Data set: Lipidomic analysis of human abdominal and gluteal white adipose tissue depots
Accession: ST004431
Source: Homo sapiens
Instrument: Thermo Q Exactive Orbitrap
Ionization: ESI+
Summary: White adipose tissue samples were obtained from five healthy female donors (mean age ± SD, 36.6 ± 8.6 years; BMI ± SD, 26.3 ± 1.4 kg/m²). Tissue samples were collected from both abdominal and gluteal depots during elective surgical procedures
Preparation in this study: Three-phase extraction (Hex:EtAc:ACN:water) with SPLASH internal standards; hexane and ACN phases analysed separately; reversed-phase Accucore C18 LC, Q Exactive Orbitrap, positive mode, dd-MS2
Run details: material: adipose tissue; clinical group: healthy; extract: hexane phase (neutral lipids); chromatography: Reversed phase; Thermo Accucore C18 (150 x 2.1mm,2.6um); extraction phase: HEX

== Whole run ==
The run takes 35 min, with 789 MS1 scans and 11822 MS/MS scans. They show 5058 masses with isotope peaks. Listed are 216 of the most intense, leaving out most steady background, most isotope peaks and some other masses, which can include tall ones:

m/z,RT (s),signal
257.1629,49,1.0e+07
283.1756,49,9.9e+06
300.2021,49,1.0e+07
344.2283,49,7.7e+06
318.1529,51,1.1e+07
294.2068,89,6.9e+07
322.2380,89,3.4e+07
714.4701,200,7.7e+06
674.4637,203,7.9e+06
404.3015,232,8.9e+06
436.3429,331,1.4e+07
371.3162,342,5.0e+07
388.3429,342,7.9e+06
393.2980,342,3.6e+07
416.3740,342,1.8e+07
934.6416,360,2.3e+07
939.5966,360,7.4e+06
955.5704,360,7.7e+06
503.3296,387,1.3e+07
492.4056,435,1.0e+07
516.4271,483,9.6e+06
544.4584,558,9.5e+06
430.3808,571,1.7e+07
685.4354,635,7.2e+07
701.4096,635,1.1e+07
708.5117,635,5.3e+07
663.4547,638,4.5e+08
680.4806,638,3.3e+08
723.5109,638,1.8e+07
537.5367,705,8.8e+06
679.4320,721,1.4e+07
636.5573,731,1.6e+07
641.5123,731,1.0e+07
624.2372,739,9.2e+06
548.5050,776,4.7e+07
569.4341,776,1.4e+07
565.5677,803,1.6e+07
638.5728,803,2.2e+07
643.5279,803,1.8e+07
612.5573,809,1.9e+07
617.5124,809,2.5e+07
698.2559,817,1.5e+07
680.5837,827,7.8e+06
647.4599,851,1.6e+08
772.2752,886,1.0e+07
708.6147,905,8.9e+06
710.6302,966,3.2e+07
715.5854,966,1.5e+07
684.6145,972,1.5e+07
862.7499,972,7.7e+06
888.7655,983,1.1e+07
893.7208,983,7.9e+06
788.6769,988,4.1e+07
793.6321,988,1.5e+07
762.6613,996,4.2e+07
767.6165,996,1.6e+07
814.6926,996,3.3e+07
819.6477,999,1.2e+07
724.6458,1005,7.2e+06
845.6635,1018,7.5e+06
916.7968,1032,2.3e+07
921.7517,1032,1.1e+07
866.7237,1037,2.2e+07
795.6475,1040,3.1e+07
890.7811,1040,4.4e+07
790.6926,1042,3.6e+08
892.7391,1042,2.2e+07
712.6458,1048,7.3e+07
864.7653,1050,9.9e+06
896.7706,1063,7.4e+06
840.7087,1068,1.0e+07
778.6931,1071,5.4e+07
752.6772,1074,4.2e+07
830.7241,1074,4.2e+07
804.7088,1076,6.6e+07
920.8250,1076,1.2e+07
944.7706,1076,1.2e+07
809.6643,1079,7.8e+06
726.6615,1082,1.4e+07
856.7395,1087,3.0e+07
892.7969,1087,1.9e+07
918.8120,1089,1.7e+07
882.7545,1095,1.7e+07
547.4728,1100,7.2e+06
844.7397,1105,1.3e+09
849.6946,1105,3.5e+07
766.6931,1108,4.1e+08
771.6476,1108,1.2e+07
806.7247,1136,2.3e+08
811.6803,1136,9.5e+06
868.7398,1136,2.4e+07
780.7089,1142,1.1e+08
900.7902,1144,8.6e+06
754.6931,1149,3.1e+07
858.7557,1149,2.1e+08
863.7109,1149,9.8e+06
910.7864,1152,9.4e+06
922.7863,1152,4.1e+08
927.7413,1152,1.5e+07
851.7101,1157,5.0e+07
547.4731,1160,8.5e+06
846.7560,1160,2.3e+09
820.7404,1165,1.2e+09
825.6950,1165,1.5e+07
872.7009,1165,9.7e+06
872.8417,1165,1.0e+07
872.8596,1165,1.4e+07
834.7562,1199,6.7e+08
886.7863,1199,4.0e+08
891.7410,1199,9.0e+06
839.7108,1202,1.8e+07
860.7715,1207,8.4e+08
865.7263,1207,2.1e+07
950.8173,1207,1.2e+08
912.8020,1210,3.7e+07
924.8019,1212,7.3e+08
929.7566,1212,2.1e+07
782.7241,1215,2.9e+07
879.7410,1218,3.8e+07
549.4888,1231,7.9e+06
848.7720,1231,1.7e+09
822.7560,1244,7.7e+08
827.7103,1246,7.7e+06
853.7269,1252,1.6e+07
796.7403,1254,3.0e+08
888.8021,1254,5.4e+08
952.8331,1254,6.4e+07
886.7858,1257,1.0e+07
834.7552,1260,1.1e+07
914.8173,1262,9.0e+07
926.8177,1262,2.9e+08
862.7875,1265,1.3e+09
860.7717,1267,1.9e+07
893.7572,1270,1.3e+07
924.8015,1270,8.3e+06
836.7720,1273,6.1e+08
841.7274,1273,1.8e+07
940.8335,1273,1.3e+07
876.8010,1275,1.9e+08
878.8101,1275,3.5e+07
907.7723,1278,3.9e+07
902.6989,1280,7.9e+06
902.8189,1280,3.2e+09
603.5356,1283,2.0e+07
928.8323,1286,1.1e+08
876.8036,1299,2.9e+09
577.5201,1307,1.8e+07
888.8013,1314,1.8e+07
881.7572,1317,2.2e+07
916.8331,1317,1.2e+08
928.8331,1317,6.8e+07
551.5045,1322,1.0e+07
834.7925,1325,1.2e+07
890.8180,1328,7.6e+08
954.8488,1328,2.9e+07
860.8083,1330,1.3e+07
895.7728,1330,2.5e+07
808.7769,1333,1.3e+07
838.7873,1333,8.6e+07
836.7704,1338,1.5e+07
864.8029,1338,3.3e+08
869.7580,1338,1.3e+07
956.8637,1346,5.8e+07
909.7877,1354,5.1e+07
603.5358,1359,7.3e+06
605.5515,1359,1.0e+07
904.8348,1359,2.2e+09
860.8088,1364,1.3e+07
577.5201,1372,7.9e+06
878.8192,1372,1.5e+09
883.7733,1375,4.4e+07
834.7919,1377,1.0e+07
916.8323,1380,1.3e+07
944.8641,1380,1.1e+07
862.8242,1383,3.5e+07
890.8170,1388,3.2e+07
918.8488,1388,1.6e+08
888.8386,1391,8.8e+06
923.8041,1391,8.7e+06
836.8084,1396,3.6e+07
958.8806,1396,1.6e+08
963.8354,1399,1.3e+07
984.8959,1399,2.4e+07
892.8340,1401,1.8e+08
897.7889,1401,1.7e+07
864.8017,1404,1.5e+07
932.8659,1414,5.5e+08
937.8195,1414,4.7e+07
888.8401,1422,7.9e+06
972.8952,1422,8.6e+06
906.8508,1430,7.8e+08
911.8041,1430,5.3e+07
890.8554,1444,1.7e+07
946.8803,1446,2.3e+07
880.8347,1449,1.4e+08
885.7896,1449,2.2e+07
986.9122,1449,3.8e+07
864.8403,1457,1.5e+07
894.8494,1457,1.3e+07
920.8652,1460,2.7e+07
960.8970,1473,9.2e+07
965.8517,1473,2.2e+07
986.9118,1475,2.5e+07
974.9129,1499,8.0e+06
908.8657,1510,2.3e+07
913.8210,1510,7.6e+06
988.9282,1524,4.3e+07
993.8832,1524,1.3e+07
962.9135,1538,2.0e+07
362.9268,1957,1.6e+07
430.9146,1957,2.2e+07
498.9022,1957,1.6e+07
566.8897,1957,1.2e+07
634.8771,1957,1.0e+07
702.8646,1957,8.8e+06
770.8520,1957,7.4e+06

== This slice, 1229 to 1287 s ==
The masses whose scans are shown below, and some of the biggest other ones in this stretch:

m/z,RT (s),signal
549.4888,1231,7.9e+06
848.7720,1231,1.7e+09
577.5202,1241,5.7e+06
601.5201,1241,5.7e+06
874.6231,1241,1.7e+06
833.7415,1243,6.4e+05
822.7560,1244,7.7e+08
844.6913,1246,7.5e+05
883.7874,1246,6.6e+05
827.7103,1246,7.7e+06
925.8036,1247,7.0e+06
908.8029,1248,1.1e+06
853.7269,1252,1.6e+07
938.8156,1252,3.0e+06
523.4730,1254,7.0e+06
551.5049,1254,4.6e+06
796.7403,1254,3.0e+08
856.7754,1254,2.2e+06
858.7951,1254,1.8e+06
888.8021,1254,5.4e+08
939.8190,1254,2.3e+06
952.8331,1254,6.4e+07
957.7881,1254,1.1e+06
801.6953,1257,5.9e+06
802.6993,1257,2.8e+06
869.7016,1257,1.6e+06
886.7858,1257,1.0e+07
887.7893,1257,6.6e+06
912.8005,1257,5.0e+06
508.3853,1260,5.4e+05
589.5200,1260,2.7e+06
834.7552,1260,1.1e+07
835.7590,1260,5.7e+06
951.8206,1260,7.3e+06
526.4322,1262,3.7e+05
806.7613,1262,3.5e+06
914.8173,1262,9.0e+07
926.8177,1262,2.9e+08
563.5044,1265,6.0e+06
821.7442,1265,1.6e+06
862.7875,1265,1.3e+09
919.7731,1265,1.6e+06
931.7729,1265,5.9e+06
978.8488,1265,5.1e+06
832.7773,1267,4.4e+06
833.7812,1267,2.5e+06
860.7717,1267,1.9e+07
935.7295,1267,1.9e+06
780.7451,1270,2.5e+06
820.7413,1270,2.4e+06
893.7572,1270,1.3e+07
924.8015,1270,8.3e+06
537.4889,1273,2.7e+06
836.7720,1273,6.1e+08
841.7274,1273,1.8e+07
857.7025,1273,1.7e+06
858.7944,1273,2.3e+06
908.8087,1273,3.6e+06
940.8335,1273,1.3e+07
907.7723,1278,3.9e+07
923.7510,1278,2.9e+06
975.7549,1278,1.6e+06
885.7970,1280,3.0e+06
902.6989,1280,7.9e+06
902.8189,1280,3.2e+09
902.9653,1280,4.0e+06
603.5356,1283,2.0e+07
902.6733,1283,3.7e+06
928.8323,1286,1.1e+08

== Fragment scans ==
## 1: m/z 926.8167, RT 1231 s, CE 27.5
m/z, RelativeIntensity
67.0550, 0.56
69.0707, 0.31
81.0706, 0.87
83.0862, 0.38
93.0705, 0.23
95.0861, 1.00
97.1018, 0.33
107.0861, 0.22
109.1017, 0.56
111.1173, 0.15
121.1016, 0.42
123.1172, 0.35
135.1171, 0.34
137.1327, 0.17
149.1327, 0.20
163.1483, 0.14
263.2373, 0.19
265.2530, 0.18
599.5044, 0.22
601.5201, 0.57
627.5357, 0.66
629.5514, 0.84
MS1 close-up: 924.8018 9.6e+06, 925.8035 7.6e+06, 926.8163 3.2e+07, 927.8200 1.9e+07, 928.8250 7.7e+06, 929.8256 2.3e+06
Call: Level 3: TG 56:5 | C59H104O6 | [M+NH4]+.
Annotated peaks: 629.5514 = C41H73O4+; 627.5357 = C41H71O4+; 601.5201 = C39H69O4+; 599.5044 = C39H67O4+; 265.2530 = C18H33O+; 263.2373 = C18H31O+; 163.1483 = C12H19+; 111.1173 = C8H15+; 109.1017 = C8H13+; 107.0861 = C8H11+; 97.1018 = C7H13+; 95.0861 = C7H11+; 93.0705 = C7H9+; 83.0862 = C6H11+; 81.0706 = C6H9+; 69.0707 = C5H9+; 67.0550 = C5H7+

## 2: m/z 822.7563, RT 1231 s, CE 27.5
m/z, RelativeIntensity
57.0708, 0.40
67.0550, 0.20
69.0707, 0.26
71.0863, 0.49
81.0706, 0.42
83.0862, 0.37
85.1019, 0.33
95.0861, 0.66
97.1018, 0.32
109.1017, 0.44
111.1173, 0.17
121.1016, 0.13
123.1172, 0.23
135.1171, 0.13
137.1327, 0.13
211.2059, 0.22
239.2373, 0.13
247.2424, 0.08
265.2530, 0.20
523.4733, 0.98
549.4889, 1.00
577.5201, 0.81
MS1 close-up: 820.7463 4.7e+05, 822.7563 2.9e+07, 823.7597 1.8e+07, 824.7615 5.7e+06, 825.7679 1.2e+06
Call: triacylglycerol; TG 48:1; C51H96O6; [M+NH4]+.
Annotated peaks: 577.5201 = C37H69O4+; 549.4889 = C35H65O4+; 523.4733 = C33H63O4+; 265.2530 = C18H33O+; 247.2424 = C18H31+; 239.2373 = C16H31O+; 211.2059 = C14H27O+; 111.1173 = C8H15+; 109.1017 = C8H13+; 97.1018 = C7H13+; 95.0861 = C7H11+; 85.1019 = C6H13+; 83.0862 = C6H11+; 81.0706 = C6H9+; 71.0863 = C5H11+; 69.0707 = C5H9+; 67.0550 = C5H7+; 57.0708 = C4H9+

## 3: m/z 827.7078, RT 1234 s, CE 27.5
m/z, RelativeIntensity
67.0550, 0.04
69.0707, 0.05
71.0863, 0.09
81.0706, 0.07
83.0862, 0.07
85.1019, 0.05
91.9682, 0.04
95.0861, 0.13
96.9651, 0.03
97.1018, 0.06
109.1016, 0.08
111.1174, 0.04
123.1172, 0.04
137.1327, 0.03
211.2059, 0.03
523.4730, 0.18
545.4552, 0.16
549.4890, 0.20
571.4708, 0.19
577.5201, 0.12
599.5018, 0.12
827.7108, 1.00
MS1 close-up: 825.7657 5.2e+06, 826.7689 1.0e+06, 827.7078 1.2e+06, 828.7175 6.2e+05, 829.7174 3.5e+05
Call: Comes out with scan 2, and the two masses fit one molecule, C51H96O6, as [M+NH4]+ there and [M+Na]+ here. So this ion is probably C51H96NaO6+.
Annotated peaks: 827.7108 = C51H96NaO6+ (precursor); 599.5018 = C37H68NaO4+; 571.4708 = C35H64NaO4+; 545.4552 = C33H62NaO4+; 211.2059 = C14H27O+; 111.1174 = C8H15+; 109.1016 = C8H13+; 97.1018 = C7H13+; 95.0861 = C7H11+; 85.1019 = C6H13+; 83.0862 = C6H11+; 81.0706 = C6H9+; 71.0863 = C5H11+; 69.0707 = C5H9+; 67.0550 = C5H7+

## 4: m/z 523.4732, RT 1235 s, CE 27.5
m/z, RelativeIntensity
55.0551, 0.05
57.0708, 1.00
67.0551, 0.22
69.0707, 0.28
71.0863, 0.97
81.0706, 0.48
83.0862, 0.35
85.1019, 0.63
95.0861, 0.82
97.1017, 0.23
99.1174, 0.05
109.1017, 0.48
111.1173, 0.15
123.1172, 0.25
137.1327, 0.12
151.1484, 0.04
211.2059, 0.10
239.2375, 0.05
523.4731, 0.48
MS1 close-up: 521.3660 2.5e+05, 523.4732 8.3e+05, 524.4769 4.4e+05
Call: Likely formula C33H64O5 ([M+H-H2O]+, ion C33H63O4+). (p = 0.94).
Annotated peaks: 523.4731 = C33H63O4+ (precursor); 239.2375 = C16H31O+; 211.2059 = C14H27O+; 151.1484 = C11H19+; 111.1173 = C8H15+; 109.1017 = C8H13+; 99.1174 = C7H15+; 97.1017 = C7H13+; 95.0861 = C7H11+; 85.1019 = C6H13+; 83.0862 = C6H11+; 81.0706 = C6H9+; 71.0863 = C5H11+; 69.0707 = C5H9+; 67.0551 = C5H7+; 57.0708 = C4H9+; 55.0551 = C4H7+

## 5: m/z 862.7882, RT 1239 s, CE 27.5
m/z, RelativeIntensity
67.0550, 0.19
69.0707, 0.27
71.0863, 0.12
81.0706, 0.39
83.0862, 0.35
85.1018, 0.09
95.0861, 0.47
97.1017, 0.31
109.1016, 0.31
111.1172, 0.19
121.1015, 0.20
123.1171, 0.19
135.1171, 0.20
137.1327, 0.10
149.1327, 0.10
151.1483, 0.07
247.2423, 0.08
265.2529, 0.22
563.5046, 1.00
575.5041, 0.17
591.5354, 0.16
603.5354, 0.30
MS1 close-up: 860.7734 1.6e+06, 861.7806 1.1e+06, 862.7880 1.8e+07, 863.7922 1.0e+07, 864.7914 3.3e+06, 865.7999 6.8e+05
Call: [M+NH4]+ of TG 51:2, C54H100O6 (rule-based lipid annotation). Sum composition; the individual chains are not resolved.
Annotated peaks: 603.5354 = C39H71O4+; 591.5354 = C38H71O4+; 575.5041 = C37H67O4+; 563.5046 = C36H67O4+; 265.2529 = C18H33O+; 247.2423 = C18H31+; 151.1483 = C11H19+; 111.1172 = C8H15+; 109.1016 = C8H13+; 97.1017 = C7H13+; 95.0861 = C7H11+; 85.1018 = C6H13+; 83.0862 = C6H11+; 81.0706 = C6H9+; 71.0863 = C5H11+; 69.0707 = C5H9+; 67.0550 = C5H7+

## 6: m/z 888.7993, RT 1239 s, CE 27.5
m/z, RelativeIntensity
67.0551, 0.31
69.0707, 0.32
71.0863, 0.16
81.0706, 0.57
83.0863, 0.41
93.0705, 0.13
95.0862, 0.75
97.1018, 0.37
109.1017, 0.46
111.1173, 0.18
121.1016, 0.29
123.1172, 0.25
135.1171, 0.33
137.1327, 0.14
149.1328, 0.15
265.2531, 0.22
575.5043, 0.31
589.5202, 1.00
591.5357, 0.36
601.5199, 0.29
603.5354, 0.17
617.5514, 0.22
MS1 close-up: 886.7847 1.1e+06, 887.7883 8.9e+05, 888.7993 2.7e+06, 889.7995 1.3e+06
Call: Level 3: TG 53:3 | C56H102O6 | [M+NH4]+.
Annotated peaks: 617.5514 = C40H73O4+; 603.5354 = C39H71O4+; 601.5199 = C39H69O4+; 591.5357 = C38H71O4+; 589.5202 = C38H69O4+; 575.5043 = C37H67O4+; 265.2531 = C18H33O+; 111.1173 = C8H15+; 109.1017 = C8H13+; 97.1018 = C7H13+; 95.0862 = C7H11+; 93.0705 = C7H9+; 83.0863 = C6H11+; 81.0706 = C6H9+; 71.0863 = C5H11+; 69.0707 = C5H9+; 67.0551 = C5H7+

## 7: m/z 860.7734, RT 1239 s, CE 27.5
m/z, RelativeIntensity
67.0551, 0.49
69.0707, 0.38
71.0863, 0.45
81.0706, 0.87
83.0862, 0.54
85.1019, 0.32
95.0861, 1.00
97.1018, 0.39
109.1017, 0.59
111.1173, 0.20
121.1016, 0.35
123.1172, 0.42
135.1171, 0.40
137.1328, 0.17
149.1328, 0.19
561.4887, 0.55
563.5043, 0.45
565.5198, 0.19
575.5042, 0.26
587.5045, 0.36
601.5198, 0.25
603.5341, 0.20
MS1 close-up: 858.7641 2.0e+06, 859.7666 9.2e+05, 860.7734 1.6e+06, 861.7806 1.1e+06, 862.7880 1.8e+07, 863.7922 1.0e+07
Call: [M+NH4]+ of TG 51:3, C54H98O6 (rule-based lipid annotation). Only the total of carbons and double bonds is known.
Annotated peaks: 601.5198 = C39H69O4+; 587.5045 = C38H67O4+; 575.5042 = C37H67O4+; 565.5198 = C36H69O4+; 563.5043 = C36H67O4+; 561.4887 = C36H65O4+; 111.1173 = C8H15+; 109.1017 = C8H13+; 97.1018 = C7H13+; 95.0861 = C7H11+; 85.1019 = C6H13+; 83.0862 = C6H11+; 81.0706 = C6H9+; 71.0863 = C5H11+; 69.0707 = C5H9+; 67.0551 = C5H7+

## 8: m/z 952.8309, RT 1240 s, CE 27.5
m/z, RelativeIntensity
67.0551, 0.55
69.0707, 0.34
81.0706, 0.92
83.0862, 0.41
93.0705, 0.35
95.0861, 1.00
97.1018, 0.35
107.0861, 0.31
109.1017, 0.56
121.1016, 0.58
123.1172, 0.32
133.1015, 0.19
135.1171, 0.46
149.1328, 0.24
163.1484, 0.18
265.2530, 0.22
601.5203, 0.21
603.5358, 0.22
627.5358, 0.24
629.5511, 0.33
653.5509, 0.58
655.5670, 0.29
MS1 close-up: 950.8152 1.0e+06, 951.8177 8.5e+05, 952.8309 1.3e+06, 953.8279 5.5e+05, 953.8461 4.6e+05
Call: Level 3: TG 58:6 | C61H106O6 | [M+NH4]+.
Annotated peaks: 655.5670 = C43H75O4+; 629.5511 = C41H73O4+; 627.5358 = C41H71O4+; 603.5358 = C39H71O4+; 601.5203 = C39H69O4+; 265.2530 = C18H33O+; 163.1484 = C12H19+; 133.1015 = C10H13+; 109.1017 = C8H13+; 107.0861 = C8H11+; 97.1018 = C7H13+; 95.0861 = C7H11+; 93.0705 = C7H9+; 83.0862 = C6H11+; 81.0706 = C6H9+; 69.0707 = C5H9+; 67.0551 = C5H7+

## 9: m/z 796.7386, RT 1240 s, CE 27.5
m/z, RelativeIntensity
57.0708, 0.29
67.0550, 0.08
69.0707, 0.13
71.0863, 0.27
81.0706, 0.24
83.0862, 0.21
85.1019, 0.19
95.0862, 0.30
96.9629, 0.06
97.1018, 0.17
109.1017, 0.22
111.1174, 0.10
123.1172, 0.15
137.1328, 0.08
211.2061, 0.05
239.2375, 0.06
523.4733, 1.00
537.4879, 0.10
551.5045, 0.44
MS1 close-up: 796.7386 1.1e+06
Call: [M+NH4]+ of TG 46:0, C49H94O6 (rule-based lipid annotation).
Annotated peaks: 551.5045 = C35H67O4+; 523.4733 = C33H63O4+; 239.2375 = C16H31O+; 211.2061 = C14H27O+; 111.1174 = C8H15+; 109.1017 = C8H13+; 97.1018 = C7H13+; 95.0862 = C7H11+; 85.1019 = C6H13+; 83.0862 = C6H11+; 81.0706 = C6H9+; 71.0863 = C5H11+; 69.0707 = C5H9+; 67.0550 = C5H7+; 57.0708 = C4H9+

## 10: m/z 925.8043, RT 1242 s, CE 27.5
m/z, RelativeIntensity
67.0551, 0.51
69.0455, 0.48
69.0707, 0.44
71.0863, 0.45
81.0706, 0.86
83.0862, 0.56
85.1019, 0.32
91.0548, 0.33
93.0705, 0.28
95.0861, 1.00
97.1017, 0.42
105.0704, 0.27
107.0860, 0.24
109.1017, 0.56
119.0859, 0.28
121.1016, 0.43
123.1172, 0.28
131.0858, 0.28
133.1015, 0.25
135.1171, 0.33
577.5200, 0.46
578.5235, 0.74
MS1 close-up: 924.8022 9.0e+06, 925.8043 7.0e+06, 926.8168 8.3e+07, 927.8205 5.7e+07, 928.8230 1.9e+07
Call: Best ion formula, uncertain: C59H106NO6+.

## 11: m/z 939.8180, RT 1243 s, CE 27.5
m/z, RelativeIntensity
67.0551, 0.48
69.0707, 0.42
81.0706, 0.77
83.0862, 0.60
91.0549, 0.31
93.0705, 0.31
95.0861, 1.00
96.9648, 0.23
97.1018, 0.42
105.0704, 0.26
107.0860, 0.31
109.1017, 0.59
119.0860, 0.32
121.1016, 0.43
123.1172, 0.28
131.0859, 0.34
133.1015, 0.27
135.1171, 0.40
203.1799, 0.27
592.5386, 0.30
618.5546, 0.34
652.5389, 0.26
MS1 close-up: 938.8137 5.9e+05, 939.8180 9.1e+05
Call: Best formula C59H103NO6 as [M+NH4]+; not identified further.
Annotated peaks: 203.1799 = C15H23+; 133.1015 = C10H13+; 131.0859 = C10H11+; 119.0860 = C9H11+; 109.1017 = C8H13+; 107.0860 = C8H11+; 105.0704 = C8H9+; 97.1018 = C7H13+; 95.0861 = C7H11+; 93.0705 = C7H9+; 91.0549 = C7H7+; 83.0862 = C6H11+; 81.0706 = C6H9+; 69.0707 = C5H9+; 67.0551 = C5H7+

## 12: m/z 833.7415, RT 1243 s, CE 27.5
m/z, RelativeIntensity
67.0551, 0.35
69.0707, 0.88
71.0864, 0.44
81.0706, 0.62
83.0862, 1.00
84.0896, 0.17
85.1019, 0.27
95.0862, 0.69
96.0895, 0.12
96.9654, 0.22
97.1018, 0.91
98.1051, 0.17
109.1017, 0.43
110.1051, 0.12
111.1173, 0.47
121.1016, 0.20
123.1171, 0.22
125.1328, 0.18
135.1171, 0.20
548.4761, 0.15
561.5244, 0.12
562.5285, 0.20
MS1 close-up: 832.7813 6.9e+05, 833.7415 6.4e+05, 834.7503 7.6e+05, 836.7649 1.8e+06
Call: Low-mass fragments fit 125.1328 C9H17+, 111.1173 C8H15+, 109.1017 C8H13+, 97.1018 C7H13+, 95.0862 C7H11+, 85.1019 C6H13+, 83.0862 C6H11+, 81.0706 C6H9+, 71.0864 C5H11+, 69.0707 C5H9+, 67.0551 C5H7+.

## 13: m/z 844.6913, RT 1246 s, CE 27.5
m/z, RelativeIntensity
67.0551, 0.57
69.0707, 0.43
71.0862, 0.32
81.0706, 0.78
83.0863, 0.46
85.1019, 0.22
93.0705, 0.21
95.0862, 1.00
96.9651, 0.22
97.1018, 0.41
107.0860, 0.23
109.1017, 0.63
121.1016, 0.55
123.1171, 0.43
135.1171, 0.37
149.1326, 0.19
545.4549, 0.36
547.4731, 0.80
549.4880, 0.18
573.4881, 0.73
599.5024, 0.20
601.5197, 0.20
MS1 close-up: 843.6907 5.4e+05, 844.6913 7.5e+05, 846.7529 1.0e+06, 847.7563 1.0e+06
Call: Low-mass fragments fit 109.1017 C8H13+, 107.0860 C8H11+, 97.1018 C7H13+, 95.0862 C7H11+, 93.0705 C7H9+, 85.1019 C6H13+, 83.0863 C6H11+, 81.0706 C6H9+, 71.0862 C5H11+, 69.0707 C5H9+, 67.0551 C5H7+.

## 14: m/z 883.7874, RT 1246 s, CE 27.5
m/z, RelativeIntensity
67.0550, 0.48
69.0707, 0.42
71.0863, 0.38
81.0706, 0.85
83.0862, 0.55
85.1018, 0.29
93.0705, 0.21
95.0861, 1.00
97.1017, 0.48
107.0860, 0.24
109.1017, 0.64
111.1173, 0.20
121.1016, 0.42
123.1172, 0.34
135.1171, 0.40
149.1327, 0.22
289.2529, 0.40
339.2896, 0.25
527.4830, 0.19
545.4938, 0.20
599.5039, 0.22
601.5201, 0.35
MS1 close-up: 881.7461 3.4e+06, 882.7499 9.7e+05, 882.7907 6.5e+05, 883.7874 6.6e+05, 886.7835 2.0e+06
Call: Low-mass fragments fit 111.1173 C8H15+, 109.1017 C8H13+, 107.0860 C8H11+, 97.1017 C7H13+, 95.0861 C7H11+, 93.0705 C7H9+, 85.1018 C6H13+, 83.0862 C6H11+, 81.0706 C6H9+, 71.0863 C5H11+, 69.0707 C5H9+, 67.0550 C5H7+.

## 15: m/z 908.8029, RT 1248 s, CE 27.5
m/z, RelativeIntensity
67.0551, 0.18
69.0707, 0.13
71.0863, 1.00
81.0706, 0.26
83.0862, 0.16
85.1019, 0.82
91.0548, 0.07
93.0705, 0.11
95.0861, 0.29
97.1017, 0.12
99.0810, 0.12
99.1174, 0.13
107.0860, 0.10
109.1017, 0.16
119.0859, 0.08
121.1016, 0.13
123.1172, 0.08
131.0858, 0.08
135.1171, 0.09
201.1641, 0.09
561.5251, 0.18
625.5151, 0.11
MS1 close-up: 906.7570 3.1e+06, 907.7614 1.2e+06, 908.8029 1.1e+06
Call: Low-mass fragments fit 131.0858 C10H11+, 119.0859 C9H11+, 109.1017 C8H13+, 107.0860 C8H11+, 99.1174 C7H15+, 99.0810 C6H11O+, 97.1017 C7H13+, 95.0861 C7H11+, 93.0705 C7H9+, 91.0548 C7H7+, 85.1019 C6H13+, 83.0862 C6H11+, 81.0706 C6H9+, 71.0863 C5H11+, 69.0707 C5H9+, 67.0551 C5H7+.

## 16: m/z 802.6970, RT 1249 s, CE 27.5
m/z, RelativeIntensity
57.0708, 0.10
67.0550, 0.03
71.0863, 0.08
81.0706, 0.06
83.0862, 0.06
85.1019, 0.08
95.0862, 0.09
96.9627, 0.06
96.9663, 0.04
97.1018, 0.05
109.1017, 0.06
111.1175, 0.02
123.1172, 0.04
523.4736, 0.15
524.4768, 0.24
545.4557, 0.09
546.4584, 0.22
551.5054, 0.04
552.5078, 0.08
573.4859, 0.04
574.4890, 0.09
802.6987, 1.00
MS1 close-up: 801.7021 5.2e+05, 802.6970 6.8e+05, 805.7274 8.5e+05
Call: Best ion formula, uncertain: C49H94NaO6+. The selected precursor is its M+1 isotope peak. (p = 0.84)

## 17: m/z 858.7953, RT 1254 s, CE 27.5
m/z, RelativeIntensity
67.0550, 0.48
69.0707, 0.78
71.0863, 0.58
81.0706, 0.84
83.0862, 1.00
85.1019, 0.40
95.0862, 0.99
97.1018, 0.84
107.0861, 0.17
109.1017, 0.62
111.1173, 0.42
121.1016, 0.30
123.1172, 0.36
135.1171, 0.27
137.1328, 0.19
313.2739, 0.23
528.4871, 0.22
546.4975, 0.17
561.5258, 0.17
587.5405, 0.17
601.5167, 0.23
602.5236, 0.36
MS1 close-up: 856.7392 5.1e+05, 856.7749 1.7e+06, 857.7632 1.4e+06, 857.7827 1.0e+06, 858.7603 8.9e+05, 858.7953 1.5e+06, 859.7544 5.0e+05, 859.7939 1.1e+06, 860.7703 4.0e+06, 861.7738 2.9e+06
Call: Best ion formula, uncertain: C55H104NO5+. (p = 0.69).
Annotated peaks: 587.5405 = C39H71O3+; 561.5258 = C37H69O3+; 111.1173 = C8H15+; 109.1017 = C8H13+; 107.0861 = C8H11+; 97.1018 = C7H13+; 95.0862 = C7H11+; 85.1019 = C6H13+; 83.0862 = C6H11+; 81.0706 = C6H9+; 71.0863 = C5H11+; 69.0707 = C5H9+; 67.0550 = C5H7+

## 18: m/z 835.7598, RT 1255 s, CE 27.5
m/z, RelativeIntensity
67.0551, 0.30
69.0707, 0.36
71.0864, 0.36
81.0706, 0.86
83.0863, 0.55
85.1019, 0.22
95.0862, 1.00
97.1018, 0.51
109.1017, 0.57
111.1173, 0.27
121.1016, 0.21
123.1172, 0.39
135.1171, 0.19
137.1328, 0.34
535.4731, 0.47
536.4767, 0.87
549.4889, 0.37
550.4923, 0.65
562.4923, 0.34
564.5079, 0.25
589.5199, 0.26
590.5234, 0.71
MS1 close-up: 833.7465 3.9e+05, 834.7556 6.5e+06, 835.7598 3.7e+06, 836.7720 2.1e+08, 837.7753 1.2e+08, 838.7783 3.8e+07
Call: Best ion formula, uncertain: C52H100NO6+.

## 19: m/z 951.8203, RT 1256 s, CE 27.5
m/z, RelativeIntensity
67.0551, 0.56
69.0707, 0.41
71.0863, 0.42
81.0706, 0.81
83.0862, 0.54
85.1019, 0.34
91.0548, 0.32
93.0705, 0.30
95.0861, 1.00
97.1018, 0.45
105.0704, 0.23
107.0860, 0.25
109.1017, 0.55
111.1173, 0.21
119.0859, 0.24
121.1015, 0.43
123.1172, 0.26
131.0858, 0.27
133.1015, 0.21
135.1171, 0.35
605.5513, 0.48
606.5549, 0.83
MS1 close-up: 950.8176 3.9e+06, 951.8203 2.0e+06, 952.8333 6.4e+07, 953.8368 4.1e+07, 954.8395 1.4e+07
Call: Best ion formula, uncertain: C61H108NO6+.

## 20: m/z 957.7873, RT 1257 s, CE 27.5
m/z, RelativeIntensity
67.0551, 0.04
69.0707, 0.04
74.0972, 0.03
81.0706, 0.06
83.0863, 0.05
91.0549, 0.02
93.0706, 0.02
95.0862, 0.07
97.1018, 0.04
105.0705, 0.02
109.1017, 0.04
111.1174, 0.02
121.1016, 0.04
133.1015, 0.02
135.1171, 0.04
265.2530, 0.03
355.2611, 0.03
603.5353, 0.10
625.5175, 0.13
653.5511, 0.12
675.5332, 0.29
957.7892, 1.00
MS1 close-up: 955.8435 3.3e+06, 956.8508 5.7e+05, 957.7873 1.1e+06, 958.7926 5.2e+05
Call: This mass peaks at the same time as that of scan 8, and the two masses fit one molecule, C61H106O6, as [M+NH4]+ there and [M+Na]+ here. That would make the ion C61H106NaO6+.
Annotated peaks: 957.7892 = C61H106NaO6+ (precursor); 675.5332 = C43H72NaO4+; 653.5511 = C41H74NaO4+; 625.5175 = C39H70NaO4+; 603.5353 = C37H72NaO4+; 265.2530 = C18H33O+; 133.1015 = C10H13+; 111.1174 = C8H15+; 109.1017 = C8H13+; 105.0705 = C8H9+; 97.1018 = C7H13+; 95.0862 = C7H11+; 93.0706 = C7H9+; 91.0549 = C7H7+; 83.0863 = C6H11+; 81.0706 = C6H9+; 69.0707 = C5H9+; 67.0551 = C5H7+

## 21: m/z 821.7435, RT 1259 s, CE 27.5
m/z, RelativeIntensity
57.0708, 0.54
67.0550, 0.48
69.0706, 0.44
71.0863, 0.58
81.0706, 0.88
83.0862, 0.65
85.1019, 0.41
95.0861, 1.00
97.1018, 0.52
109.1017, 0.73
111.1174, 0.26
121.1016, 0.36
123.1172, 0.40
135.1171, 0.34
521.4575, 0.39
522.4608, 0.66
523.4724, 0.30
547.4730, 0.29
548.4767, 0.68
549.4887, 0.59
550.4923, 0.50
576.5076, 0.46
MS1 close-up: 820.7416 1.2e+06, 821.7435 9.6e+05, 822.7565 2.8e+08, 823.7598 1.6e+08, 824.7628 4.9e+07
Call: Best ion formula, uncertain: C51H98NO6+.

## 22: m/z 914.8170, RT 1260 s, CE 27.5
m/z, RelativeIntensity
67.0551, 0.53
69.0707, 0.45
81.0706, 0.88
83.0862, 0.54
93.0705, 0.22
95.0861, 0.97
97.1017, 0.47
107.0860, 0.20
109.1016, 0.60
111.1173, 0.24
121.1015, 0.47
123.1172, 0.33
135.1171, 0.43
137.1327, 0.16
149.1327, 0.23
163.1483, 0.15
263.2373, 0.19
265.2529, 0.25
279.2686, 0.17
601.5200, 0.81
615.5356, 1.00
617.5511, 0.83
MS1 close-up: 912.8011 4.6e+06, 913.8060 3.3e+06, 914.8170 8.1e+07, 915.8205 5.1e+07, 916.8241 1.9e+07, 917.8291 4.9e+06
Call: [M+NH4]+ of TG 55:4, C58H104O6 (rule-based lipid annotation). Only the total of carbons and double bonds is known.
Annotated peaks: 617.5511 = C40H73O4+; 615.5356 = C40H71O4+; 601.5200 = C39H69O4+; 265.2529 = C18H33O+; 263.2373 = C18H31O+; 163.1483 = C12H19+; 111.1173 = C8H15+; 109.1016 = C8H13+; 107.0860 = C8H11+; 97.1017 = C7H13+; 95.0861 = C7H11+; 93.0705 = C7H9+; 83.0862 = C6H11+; 81.0706 = C6H9+; 69.0707 = C5H9+; 67.0551 = C5H7+

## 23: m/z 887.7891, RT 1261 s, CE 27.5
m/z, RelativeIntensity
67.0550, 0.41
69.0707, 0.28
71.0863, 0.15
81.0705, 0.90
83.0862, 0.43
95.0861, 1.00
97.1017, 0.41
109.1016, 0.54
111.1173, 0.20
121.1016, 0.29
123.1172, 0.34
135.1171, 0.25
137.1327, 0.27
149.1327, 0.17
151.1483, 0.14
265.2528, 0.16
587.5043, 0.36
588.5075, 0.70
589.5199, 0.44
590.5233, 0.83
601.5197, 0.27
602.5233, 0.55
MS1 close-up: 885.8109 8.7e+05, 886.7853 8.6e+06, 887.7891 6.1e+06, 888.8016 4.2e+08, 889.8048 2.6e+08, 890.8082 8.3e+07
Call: Best ion formula, uncertain: C56H104NO6+.

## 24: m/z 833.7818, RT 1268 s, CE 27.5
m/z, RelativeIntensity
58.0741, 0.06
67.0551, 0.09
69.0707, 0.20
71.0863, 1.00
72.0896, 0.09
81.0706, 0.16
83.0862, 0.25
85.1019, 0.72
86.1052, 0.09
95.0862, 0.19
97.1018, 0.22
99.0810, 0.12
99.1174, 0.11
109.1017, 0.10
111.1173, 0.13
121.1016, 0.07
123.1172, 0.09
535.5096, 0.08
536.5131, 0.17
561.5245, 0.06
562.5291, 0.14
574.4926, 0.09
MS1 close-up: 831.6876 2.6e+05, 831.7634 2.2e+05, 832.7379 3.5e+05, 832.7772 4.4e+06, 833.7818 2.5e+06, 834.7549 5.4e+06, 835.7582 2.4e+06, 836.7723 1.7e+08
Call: Best ion formula, uncertain: C53H102NO5+.

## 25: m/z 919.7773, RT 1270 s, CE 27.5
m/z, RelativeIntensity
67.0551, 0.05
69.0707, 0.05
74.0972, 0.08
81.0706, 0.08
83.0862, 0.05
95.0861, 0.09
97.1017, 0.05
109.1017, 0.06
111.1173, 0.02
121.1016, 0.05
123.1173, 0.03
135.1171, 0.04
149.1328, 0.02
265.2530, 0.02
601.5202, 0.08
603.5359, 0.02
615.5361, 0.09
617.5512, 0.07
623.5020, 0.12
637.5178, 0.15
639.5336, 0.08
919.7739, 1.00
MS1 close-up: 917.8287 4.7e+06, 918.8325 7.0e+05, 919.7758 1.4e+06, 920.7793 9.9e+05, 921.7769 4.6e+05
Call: Comes out with scan 22, and the two masses fit one molecule, C58H104O6, as [M+NH4]+ there and [M+Na]+ here. That would make the ion C58H104NaO6+.
Annotated peaks: 919.7739 = C58H104NaO6+ (precursor); 639.5336 = C40H72NaO4+; 637.5178 = C40H70NaO4+; 623.5020 = C39H68NaO4+; 265.2530 = C18H33O+; 111.1173 = C8H15+; 109.1017 = C8H13+; 97.1017 = C7H13+; 95.0861 = C7H11+; 83.0862 = C6H11+; 81.0706 = C6H9+; 69.0707 = C5H9+; 67.0551 = C5H7+

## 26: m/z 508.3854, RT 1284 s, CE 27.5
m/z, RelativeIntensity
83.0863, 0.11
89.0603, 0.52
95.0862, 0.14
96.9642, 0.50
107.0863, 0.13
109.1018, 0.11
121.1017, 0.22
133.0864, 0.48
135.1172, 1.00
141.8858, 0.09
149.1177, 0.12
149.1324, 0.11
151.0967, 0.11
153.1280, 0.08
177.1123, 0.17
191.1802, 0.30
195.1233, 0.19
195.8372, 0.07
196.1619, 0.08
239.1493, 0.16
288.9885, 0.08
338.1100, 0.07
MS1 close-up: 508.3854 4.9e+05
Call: Likely formula C26H50O8 ([M+NH4]+, ion C26H54NO8+). (p = 0.75).
Annotated peaks: 239.1493 = C10H23O6+; 195.1233 = C8H19O5+; 191.1802 = C14H23+; 177.1123 = C8H17O4+; 153.1280 = C10H17O+; 151.0967 = C6H15O4+; 133.0864 = C6H13O3+; 109.1018 = C8H13+; 107.0863 = C8H11+; 95.0862 = C7H11+; 89.0603 = C4H9O2+; 83.0863 = C6H11+

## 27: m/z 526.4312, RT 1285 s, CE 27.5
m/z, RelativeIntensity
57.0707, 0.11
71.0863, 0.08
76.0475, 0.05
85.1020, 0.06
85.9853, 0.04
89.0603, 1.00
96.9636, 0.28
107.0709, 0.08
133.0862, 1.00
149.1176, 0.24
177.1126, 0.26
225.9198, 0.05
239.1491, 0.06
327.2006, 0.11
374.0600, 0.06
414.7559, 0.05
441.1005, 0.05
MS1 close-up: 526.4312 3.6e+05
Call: Likely formula C27H56O8 ([M+NH4]+, ion C27H60NO8+). (p = 0.88).
Annotated peaks: 239.1491 = C10H23O6+; 107.0709 = C4H11O3+; 85.1020 = C6H13+; 71.0863 = C5H11+; 57.0707 = C4H9+
Ranked candidates for C27H56O8 [M+NH4]+: 0.23 CCCCCCCCCCCCCOCCOCCOCCOCCOCCOCCOCCO; 0.07 CC(C)CCCCCCCCCCOCCOCCOCCOCCOCCOCCOCCO; 0.04 CCCCCCCCCCCC(C)OCCOCCOCCOCCOCCOCCOCCO (in silico); 0.66 none of these

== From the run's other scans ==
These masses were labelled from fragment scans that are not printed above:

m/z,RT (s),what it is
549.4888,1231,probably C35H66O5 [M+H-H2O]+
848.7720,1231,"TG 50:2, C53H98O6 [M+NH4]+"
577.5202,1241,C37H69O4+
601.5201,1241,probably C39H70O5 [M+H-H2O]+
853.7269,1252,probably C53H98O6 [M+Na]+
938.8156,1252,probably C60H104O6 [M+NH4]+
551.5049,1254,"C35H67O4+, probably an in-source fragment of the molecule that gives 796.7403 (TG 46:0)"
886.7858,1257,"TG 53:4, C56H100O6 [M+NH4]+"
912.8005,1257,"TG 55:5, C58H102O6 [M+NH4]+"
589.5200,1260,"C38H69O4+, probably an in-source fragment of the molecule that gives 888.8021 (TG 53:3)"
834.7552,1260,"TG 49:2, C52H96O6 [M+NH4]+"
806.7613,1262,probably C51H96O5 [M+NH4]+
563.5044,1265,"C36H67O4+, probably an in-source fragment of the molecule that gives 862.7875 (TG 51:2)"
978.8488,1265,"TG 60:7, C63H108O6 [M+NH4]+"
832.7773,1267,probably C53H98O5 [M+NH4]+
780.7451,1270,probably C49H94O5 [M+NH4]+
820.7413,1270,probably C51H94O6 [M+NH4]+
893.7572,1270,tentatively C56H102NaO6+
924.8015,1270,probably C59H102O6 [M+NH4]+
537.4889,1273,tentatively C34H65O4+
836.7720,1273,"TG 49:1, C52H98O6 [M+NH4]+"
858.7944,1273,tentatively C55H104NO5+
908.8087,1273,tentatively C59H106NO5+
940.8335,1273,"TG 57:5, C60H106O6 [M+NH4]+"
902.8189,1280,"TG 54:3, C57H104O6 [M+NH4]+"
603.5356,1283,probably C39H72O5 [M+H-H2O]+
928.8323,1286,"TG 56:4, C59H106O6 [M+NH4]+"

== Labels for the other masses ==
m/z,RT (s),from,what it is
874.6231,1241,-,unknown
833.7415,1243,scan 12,unknown
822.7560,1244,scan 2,"TG 48:1, C51H96O6 [M+NH4]+"
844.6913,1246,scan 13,unknown
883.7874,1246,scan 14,unknown
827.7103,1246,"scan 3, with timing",probably [M+Na]+ of the molecule that gives 822.7560 (TG 48:1)
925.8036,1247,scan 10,perhaps an isotope peak of C59H106NO6+
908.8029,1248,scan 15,unknown
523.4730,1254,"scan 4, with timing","C33H63O4+, probably an in-source fragment of the molecule that gives 796.7403 (TG 46:0)"
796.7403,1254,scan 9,"TG 46:0, C49H94O6 [M+NH4]+"
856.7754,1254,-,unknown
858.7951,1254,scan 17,tentatively C55H104NO5+
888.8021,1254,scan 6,"TG 53:3, C56H102O6 [M+NH4]+"
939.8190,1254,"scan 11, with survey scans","probably an isotope peak of 938.8156, and not the ion that its scan alone suggests"
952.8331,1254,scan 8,"TG 58:6, C61H106O6 [M+NH4]+"
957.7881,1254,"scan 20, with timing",probably [M+Na]+ of the molecule that gives 952.8331 (TG 58:6)
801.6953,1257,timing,probably [M+Na]+ of the molecule that gives 796.7403 (TG 46:0)
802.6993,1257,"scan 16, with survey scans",probably an isotope peak of 801.6953
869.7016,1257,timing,probably [M+K]+ of the molecule that gives 853.7269 (C53H98O6)
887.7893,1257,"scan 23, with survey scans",probably an isotope peak of 886.7858
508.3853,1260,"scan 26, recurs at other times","probably C26H50O8 [M+NH4]+ (perhaps background, or a peak's tail)"
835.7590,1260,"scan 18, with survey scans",probably an isotope peak of 834.7552
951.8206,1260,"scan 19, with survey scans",probably an isotope peak of 950.8174
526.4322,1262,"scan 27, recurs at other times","probably C27H56O8 [M+NH4]+ (perhaps background, or a peak's tail)"
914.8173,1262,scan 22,"TG 55:4, C58H104O6 [M+NH4]+"
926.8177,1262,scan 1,"TG 56:5, C59H104O6 [M+NH4]+"
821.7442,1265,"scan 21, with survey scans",probably an isotope peak of 820.7405
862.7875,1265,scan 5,"TG 51:2, C54H100O6 [M+NH4]+"
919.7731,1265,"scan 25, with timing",probably [M+Na]+ of the molecule that gives 914.8173 (TG 55:4)
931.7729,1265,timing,probably [M+Na]+ of the molecule that gives 926.8177 (TG 56:5)
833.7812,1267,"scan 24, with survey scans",probably an isotope peak of 832.7773
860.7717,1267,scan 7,"TG 51:3, C54H98O6 [M+NH4]+"
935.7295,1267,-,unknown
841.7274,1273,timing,probably [M+Na]+ of the molecule that gives 836.7720 (TG 49:1)
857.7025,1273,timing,probably [M+K]+ of the molecule that gives 836.7720 (TG 49:1)
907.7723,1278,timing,probably [M+Na]+ of the molecule that gives 902.8189 (TG 54:3)
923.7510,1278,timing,probably [M+K]+ of the molecule that gives 902.8189 (TG 54:3)
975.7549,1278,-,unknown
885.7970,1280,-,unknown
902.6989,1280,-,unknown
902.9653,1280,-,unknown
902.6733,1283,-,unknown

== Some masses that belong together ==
- At 1244 s, 2 masses probably come from one molecule, TG 48:1 (C51H96O6): 822.7560 [M+NH4]+ and 827.7103 [M+Na]+.
- At 1252 s, 2 masses probably come from one molecule, C53H98O6: 853.7269 [M+Na]+ and 869.7016 [M+K]+.
- At 1254 s, 2 masses probably come from one molecule, TG 53:3 (C56H102O6): 888.8021 [M+NH4]+ and 589.5200 fragment.
- At 1254 s, 4 masses probably come from one molecule, TG 46:0 (C49H94O6): 796.7403 [M+NH4]+, 801.6953 [M+Na]+, 523.4730 fragment and 551.5049 fragment.
- At 1254 s, 2 masses probably come from one molecule, TG 58:6 (C61H106O6): 952.8331 [M+NH4]+ and 957.7881 [M+Na]+.
- At 1262 s, 2 masses probably come from one molecule, TG 56:5 (C59H104O6): 926.8177 [M+NH4]+ and 931.7729 [M+Na]+.
- At 1262 s, 2 masses probably come from one molecule, TG 55:4 (C58H104O6): 914.8173 [M+NH4]+ and 919.7731 [M+Na]+.
- At 1265 s, 2 masses probably come from one molecule, TG 51:2 (C54H100O6): 862.7875 [M+NH4]+ and 563.5044 fragment.
- At 1273 s, 3 masses probably come from one molecule, TG 49:1 (C52H98O6): 836.7720 [M+NH4]+, 841.7274 [M+Na]+ and 857.7025 [M+K]+.
- At 1280 s, 3 masses probably come from one molecule, TG 54:3 (C57H104O6): 902.8189 [M+NH4]+, 907.7723 [M+Na]+ and 923.7510 [M+K]+.